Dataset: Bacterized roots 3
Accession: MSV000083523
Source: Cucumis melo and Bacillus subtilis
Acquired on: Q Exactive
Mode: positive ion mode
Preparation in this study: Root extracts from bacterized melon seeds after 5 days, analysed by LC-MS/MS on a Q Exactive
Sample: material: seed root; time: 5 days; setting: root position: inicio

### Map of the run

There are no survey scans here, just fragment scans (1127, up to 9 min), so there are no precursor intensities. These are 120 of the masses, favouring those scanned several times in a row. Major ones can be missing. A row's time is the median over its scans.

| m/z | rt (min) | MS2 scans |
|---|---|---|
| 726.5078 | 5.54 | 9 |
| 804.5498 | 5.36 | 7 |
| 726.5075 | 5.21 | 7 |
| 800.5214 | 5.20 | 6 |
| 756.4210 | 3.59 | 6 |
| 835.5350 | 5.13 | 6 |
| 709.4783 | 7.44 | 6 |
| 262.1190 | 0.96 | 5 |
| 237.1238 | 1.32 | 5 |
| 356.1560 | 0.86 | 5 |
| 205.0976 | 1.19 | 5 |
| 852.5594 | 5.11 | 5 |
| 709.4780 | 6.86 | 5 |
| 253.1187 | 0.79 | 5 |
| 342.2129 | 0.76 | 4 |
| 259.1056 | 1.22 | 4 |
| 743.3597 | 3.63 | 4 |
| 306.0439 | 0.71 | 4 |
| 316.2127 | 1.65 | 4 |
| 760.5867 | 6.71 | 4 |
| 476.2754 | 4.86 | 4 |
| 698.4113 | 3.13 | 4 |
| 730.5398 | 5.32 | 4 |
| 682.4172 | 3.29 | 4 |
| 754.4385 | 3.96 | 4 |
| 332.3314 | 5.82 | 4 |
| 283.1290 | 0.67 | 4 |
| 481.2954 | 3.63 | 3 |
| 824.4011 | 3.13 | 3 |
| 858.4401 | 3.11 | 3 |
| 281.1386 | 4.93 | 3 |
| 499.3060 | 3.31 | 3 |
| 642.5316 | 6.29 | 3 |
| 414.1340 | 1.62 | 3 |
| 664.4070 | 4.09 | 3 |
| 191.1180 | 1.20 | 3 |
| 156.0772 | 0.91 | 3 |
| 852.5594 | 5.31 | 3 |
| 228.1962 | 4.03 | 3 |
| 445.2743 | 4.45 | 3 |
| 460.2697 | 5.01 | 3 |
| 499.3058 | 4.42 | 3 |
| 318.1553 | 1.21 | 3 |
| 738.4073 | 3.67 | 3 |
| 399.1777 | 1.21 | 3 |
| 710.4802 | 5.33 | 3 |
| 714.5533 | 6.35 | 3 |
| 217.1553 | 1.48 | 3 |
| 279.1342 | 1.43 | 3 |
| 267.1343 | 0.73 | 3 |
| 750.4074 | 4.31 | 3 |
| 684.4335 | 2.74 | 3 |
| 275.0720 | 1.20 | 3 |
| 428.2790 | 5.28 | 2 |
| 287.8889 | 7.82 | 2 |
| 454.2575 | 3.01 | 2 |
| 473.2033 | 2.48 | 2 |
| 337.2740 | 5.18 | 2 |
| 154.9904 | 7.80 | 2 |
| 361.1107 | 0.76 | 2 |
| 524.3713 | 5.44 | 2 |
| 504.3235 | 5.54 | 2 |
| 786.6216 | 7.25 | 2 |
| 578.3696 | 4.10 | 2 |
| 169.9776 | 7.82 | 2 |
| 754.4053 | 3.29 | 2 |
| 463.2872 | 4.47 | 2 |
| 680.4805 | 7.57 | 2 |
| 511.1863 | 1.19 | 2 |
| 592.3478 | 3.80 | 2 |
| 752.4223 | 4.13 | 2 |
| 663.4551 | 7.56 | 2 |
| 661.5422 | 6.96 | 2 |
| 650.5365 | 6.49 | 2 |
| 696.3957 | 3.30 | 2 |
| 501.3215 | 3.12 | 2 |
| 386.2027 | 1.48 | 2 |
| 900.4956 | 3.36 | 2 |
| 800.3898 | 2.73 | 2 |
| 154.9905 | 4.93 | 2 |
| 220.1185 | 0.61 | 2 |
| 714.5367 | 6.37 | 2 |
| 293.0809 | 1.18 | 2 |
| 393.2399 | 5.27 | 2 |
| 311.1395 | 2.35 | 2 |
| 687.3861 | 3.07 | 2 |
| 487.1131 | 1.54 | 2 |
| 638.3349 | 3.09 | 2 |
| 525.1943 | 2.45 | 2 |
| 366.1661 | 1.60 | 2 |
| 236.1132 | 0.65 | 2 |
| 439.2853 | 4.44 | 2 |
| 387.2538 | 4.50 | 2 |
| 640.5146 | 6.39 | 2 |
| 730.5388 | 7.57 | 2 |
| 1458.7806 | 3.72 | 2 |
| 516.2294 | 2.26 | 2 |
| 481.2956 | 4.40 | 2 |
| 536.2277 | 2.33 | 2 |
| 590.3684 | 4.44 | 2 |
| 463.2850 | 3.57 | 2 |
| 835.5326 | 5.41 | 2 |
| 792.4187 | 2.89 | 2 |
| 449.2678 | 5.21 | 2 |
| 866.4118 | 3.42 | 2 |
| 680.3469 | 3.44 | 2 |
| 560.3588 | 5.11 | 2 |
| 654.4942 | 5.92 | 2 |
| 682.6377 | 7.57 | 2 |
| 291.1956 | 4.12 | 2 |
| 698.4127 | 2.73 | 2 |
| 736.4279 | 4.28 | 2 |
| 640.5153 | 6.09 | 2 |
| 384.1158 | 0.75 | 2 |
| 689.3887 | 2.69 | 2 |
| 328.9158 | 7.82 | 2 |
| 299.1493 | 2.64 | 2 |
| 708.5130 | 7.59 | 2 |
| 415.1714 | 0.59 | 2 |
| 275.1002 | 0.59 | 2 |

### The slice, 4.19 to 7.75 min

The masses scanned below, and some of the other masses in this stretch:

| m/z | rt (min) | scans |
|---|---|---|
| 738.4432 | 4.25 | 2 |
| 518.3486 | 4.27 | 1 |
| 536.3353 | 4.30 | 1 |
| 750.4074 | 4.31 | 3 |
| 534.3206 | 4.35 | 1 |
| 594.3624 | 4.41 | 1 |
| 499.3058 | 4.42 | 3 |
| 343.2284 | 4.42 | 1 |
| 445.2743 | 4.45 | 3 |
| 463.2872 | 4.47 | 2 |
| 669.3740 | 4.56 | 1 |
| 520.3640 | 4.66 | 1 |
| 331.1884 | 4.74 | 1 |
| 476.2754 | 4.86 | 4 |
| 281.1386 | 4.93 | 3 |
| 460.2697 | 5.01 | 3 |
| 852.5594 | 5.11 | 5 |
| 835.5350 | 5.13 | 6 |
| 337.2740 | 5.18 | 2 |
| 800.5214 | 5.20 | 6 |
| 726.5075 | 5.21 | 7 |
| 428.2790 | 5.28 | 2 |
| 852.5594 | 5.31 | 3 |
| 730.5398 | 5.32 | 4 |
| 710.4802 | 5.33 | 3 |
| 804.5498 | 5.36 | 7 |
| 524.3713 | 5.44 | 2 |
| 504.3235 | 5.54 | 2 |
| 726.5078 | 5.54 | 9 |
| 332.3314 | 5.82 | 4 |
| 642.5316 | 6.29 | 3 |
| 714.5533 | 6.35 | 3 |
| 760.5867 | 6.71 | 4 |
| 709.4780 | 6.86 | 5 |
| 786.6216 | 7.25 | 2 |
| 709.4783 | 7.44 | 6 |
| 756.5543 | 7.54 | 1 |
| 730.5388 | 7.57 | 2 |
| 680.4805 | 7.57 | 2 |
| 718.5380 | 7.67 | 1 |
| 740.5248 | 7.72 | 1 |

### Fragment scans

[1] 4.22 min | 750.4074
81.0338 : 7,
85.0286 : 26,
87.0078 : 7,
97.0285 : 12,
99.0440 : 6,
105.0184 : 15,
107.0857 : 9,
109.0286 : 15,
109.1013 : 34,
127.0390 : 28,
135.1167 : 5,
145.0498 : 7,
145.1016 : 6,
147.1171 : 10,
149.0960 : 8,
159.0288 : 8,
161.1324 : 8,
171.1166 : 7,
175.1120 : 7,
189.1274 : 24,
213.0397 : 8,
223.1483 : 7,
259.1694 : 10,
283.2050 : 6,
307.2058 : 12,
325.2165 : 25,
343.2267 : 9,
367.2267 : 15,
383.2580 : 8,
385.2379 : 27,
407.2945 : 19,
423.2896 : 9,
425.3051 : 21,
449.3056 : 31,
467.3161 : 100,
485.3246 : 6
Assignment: C39H60NO13+; most likely C39H56O13 as [M+NH4]+. No structure assigned. Estimated probability 0.81.
Candidates for C39H56O13 [M+NH4]+, with the chance of each: 0.17 CC(C)=CC1CC(C)(O)C2C(CC3(C)C4CC=C5C(CC(OC6OC(COC(=O)CC(=O)O)C(O)C(O)C6O)C(=O)C5(C)C)C4(C)C(=O)CC23C)O1 (in silico) | 0.83 other

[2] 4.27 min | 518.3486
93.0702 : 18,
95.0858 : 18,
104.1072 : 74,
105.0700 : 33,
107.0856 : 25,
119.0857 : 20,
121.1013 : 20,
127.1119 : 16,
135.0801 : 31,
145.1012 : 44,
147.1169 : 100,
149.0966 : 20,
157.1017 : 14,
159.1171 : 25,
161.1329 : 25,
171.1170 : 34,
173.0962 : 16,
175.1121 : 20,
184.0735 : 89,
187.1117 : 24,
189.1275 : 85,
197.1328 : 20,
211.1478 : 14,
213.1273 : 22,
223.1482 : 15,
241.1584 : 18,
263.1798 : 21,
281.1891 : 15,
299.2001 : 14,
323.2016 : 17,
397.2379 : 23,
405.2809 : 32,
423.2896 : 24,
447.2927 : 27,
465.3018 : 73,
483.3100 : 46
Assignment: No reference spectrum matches. Candidate ion formulas, none certain: C30H48NO6+, score 0.89. Under C30H48NO6+: assigned product ions: 465.3018 C30H41O4+, 189.1275 C13H17O+, 147.1169 C11H15+, 104.1072 C5H14NO+. Mass differences fit H2O + NH3 to 483.3100.

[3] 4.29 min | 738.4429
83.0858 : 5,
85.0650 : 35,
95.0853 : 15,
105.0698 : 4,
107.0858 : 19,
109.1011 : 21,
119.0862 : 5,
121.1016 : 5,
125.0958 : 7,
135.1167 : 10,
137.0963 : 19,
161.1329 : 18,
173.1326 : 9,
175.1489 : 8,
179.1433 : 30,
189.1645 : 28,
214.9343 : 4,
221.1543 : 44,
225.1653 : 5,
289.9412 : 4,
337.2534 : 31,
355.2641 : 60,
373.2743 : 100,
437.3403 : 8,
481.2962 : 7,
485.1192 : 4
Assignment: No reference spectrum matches. Candidate ion formulas, none certain: C39H64NO12+, score 0.63. By mass alone: 161.1329 C12H17+, 137.0963 C9H13O+, 109.1011 C8H13+, 107.0858 C8H11+, 85.0650 C5H9O+.

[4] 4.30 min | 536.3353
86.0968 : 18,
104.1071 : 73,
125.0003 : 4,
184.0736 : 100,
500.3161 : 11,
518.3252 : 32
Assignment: A weak lead: LPC 18:2;O, C26H50NO8P, [M+H]+. Estimated probability 0.95.

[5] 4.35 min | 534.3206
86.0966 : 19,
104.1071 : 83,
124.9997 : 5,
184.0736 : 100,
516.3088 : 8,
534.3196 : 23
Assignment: Assigned ions: 184.0736 C5H15NO4P+, 104.1071 C5H14NO+. Probably PC 18:2, C26H48NO8P, as [M+H]+. Estimated probability 0.88.

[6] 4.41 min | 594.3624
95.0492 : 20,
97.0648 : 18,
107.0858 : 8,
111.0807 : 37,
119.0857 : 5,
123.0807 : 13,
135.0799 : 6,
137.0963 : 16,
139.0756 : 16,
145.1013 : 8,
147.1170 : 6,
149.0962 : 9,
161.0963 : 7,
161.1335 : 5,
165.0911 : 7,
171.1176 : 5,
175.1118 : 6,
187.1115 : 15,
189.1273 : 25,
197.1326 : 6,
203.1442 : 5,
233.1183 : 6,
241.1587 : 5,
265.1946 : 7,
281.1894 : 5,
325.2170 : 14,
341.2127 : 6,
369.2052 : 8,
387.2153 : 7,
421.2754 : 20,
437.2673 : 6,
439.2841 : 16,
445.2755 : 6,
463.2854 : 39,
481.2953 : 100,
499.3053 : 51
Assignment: Assigned product ions: 499.3053 C30H43O6+, 481.2953 C30H41O5+, 463.2854 C30H39O4+, 189.1273 C13H17O+, 111.0807 C7H11O+, 95.0492 C6H7O+. C32H52NO9+; most likely C32H48O9 as [M+NH4]+. No structure assigned. Estimated probability 0.97.
Candidates for C32H48O9 [M+NH4]+, with the chance of each: 0.41 CC(=O)OC(C)(C)C=CC(=O)C(C)(O)C1C(O)CC2(C)C3C(O)C=C4C(CC(O)C(O)C4(C)C)C3(C)C(=O)CC12C | 0.04 CC(=O)OC1C(O)C(C(C)(O)C(=O)C=CC(C)(C)O)C2(C)CC(=O)C3(C)C4CC(O)C(O)C(C)(C)C4=CCC3C12C | 0.55 other

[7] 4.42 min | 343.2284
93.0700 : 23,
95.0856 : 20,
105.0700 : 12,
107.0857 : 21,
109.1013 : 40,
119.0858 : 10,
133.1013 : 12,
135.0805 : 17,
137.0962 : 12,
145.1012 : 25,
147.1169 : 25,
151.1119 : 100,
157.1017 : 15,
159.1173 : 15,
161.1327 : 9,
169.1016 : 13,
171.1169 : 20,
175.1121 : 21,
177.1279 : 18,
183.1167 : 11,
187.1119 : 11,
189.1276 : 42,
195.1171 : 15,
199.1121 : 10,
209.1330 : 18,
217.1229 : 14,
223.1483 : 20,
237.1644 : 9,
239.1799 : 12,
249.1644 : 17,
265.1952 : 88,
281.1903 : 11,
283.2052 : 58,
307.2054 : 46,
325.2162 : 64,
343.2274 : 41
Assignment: The ion is C22H31O3+. Estimated probability 1.00.
Candidates, with the chance of each: 0.20 CC(=O)C1(O)CCC2C3=CC(C)=C4CC(=O)CCC4(C)C3CCC21C as [M+H]+ | 0.06 1-beta-hydroxymedroxyprogesterone, CC(=O)C1(O)CCC2C3CC(C)C4=CC(=O)CC(O)C4(C)C3CCC21C as [M+H-H2O]+ | 0.06 CC(=O)C1(O)CCC2C3C=CC4=CC(=O)C(C)CC4(C)C3CCC21C as [M+H]+ | 0.68 other

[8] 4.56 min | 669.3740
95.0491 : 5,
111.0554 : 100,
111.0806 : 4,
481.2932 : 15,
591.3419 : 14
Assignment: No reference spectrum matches. Formula: undetermined. By mass alone: 111.0554 C5H7N2O+, 95.0491 C6H7O+.

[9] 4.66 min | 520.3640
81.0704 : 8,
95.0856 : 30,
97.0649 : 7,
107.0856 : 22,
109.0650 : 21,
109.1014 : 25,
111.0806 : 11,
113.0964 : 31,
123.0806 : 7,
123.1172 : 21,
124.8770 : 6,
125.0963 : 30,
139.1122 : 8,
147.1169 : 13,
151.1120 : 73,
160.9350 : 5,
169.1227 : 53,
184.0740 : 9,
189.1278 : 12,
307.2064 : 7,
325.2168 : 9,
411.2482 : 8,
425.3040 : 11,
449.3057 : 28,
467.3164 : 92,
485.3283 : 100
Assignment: Fragments: 485.3283 C30H45O5+, 467.3164 C30H43O4+, 169.1227 C10H17O2+, 151.1120 C10H15O+. The ion is C30H50NO6+. Estimated probability 0.99.

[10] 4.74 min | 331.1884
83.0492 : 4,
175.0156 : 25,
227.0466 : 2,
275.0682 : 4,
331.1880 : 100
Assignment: The ion is C18H28NaO4+. Another ion of the same compound would help confirm this.

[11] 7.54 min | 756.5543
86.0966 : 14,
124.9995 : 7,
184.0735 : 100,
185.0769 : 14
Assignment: C42H79NO8P+; most likely C42H78NO8P as [M+H]+. No structure assigned. Estimated probability 0.94.

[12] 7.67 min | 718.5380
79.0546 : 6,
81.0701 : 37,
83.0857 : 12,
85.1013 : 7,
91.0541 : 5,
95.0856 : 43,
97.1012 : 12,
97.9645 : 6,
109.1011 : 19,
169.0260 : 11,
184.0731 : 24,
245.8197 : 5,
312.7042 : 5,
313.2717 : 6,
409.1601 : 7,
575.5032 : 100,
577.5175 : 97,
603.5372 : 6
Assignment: Fragment formulas: 577.5175 C37H69O4+, 575.5032 C37H67O4+, 95.0856 C7H11+. Precursor ion composition C39H77NO8P+; no structure assigned.

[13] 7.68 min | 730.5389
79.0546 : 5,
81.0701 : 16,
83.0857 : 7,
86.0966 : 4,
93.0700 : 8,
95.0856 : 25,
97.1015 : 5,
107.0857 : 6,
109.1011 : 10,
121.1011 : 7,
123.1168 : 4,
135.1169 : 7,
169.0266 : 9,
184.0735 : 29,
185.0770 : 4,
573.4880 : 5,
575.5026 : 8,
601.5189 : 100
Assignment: The ion is C40H77NO8P+. Estimated probability 0.95.

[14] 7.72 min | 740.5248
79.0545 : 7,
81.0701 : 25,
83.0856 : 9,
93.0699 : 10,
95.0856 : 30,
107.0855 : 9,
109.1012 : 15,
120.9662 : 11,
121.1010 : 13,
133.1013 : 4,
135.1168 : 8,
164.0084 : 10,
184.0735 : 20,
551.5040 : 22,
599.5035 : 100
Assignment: The ion is C41H75NO8P+. Estimated probability 1.00.

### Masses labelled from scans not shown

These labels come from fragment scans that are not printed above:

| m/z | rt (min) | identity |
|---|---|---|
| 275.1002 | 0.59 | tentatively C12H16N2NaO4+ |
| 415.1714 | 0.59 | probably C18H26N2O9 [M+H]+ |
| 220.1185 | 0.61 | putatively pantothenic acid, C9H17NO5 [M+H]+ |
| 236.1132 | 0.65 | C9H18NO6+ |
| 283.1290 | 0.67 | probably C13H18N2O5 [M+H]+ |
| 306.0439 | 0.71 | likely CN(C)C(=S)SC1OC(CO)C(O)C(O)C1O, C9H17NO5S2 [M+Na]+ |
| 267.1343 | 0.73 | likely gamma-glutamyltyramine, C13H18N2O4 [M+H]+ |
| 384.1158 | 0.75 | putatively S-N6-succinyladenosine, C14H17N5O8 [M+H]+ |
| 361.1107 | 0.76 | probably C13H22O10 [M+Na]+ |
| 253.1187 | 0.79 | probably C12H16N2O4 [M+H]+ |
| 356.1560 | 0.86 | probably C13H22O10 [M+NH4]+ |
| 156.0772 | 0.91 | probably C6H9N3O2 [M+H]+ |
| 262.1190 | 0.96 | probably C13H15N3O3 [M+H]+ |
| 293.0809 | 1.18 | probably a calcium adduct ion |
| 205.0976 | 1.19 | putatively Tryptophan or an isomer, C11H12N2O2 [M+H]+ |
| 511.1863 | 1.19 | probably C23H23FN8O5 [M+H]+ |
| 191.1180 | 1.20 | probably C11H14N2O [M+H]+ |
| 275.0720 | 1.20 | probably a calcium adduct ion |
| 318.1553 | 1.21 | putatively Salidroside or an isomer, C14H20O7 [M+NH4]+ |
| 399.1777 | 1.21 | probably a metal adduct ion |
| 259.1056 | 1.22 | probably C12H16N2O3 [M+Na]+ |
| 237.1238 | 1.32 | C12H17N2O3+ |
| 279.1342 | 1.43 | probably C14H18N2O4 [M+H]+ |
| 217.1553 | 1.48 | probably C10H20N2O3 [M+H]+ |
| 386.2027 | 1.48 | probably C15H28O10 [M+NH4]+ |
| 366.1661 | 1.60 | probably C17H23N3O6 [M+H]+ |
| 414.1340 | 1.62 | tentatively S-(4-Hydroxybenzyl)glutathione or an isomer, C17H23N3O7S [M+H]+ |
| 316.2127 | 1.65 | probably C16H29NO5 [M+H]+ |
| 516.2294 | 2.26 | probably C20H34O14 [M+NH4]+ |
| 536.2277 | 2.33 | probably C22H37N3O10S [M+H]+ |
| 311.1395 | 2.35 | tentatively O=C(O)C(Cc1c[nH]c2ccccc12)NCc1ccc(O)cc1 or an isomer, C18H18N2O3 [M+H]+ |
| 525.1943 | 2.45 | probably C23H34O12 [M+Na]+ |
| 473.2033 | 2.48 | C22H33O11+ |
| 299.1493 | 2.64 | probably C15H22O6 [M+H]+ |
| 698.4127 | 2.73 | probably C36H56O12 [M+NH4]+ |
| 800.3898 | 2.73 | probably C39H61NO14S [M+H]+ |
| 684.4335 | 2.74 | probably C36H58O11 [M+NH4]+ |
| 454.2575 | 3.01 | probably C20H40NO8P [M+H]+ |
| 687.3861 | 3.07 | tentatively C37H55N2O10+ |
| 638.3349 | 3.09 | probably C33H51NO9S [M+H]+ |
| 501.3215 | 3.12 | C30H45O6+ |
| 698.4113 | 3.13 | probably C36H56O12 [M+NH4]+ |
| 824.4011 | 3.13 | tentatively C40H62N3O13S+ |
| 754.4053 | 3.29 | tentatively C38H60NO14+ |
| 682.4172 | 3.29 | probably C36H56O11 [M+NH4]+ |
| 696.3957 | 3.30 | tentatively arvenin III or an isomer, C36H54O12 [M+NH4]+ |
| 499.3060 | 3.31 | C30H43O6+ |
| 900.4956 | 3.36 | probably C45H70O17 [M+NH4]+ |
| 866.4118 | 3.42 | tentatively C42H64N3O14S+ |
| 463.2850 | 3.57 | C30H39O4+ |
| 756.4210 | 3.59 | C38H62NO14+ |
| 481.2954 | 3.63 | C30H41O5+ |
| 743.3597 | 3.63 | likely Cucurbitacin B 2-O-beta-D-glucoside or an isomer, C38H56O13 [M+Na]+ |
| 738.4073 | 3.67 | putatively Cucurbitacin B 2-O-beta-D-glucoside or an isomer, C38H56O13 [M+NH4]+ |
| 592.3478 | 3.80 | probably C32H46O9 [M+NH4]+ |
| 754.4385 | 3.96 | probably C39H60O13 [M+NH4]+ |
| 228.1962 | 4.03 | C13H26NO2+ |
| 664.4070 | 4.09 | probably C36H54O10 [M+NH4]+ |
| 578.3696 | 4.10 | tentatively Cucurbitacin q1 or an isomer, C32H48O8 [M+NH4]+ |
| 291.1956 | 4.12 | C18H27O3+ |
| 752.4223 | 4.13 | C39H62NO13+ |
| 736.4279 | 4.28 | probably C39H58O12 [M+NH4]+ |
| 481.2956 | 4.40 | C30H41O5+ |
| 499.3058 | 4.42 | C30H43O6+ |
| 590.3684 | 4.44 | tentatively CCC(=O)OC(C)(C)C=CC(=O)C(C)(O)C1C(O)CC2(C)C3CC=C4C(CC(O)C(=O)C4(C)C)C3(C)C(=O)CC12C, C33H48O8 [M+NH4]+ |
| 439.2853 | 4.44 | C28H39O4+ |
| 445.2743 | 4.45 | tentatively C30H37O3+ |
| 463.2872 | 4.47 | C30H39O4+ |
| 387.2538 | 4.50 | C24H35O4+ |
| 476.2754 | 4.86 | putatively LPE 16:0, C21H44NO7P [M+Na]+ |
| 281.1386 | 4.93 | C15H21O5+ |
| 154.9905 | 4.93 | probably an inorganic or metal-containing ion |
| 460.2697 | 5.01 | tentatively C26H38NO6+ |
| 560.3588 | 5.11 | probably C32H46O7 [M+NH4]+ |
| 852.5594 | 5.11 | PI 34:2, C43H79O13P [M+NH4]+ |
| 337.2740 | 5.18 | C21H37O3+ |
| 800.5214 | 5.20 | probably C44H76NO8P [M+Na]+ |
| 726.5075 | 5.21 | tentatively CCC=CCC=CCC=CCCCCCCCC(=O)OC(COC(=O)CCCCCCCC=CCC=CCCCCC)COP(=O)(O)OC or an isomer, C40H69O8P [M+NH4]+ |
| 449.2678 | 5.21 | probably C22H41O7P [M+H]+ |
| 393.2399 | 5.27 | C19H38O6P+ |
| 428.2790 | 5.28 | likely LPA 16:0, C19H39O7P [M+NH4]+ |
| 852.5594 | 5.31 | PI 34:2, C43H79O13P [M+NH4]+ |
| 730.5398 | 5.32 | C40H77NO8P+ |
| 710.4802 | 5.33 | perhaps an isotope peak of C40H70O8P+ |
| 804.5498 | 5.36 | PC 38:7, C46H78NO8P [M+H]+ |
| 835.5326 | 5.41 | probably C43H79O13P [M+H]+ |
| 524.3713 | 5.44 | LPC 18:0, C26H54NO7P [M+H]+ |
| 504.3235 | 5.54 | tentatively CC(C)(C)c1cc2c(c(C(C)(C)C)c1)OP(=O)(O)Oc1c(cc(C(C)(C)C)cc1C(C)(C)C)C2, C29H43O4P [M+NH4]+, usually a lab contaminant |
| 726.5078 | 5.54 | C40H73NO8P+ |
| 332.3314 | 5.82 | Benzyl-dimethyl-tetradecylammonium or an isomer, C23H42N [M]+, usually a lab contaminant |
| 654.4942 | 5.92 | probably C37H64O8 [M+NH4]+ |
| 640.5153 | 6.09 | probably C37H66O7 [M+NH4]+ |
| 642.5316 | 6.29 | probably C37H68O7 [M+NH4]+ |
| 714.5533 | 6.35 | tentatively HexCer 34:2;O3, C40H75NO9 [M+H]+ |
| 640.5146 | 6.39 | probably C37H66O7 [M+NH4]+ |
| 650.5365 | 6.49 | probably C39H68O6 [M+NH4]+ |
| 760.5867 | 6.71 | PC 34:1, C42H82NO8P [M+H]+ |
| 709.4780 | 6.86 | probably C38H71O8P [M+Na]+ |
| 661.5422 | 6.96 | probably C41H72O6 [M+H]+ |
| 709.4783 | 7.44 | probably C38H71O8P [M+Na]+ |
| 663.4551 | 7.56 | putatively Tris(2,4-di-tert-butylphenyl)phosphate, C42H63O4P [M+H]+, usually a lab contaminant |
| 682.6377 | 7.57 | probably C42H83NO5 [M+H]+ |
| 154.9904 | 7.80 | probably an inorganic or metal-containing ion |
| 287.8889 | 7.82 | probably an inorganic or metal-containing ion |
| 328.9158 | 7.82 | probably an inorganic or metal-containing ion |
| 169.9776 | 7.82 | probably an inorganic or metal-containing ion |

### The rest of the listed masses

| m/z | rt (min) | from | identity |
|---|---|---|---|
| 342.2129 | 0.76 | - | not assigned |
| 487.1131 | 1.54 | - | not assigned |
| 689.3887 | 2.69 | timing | probably [M+Na]+ of the molecule that gives 684.4335 (C36H58O11) |
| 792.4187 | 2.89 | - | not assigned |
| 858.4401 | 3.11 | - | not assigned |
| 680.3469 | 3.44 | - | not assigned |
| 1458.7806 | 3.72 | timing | probably [2M+NH4]+ of the molecule that gives 738.4073 (putatively Cucurbitacin B 2-O-beta-D-glucoside or an isomer) |
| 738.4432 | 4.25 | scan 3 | not assigned |
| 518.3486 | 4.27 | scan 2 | not assigned |
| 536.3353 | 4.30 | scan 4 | tentatively LPC 18:2;O, C26H50NO8P [M+H]+ |
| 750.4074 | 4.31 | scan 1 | probably C39H56O13 [M+NH4]+ |
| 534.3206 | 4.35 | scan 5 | likely PC 18:2, C26H48NO8P [M+H]+ |
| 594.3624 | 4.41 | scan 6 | probably C32H48O9 [M+NH4]+ |
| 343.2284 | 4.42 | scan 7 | C22H31O3+ |
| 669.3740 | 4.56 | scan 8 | not assigned |
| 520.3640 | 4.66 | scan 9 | C30H50NO6+ |
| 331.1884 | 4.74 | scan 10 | probably C18H28NaO4+ |
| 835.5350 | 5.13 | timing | probably [M+H]+ of the molecule that gives 852.5594 (PI 34:2) |
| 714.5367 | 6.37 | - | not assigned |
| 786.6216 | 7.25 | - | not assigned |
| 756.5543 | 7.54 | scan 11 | probably C42H78NO8P [M+H]+ |
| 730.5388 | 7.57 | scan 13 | C40H77NO8P+ |
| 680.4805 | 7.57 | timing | probably [M+NH4]+ of the molecule that gives 663.4551 (putatively Tris(2,4-di-tert-butylphenyl)phosphate), usually a lab contaminant |
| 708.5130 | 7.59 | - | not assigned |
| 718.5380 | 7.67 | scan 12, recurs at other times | C39H77NO8P+ (perhaps background, or a peak's tail) |
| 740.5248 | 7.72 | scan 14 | C41H75NO8P+ |

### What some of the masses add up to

- At 2.74 min, 2 masses probably come from one molecule, C36H58O11: 684.4335 [M+NH4]+ and 689.3887 [M+Na]+.
- At 3.67 min, 2 masses probably come from one molecule, putatively Cucurbitacin B 2-O-beta-D-glucoside or an isomer (C38H56O13): 738.4073 [M+NH4]+ and 1458.7806 [2M+NH4]+.
- At 5.11 min, 2 masses probably come from one molecule, PI 34:2 (C43H79O13P): 852.5594 [M+NH4]+ and 835.5350 [M+H]+.
- At 7.56 min, 2 masses probably come from one molecule, putatively Tris(2,4-di-tert-butylphenyl)phosphate (C42H63O4P), usually a lab contaminant: 663.4551 [M+H]+ and 680.4805 [M+NH4]+.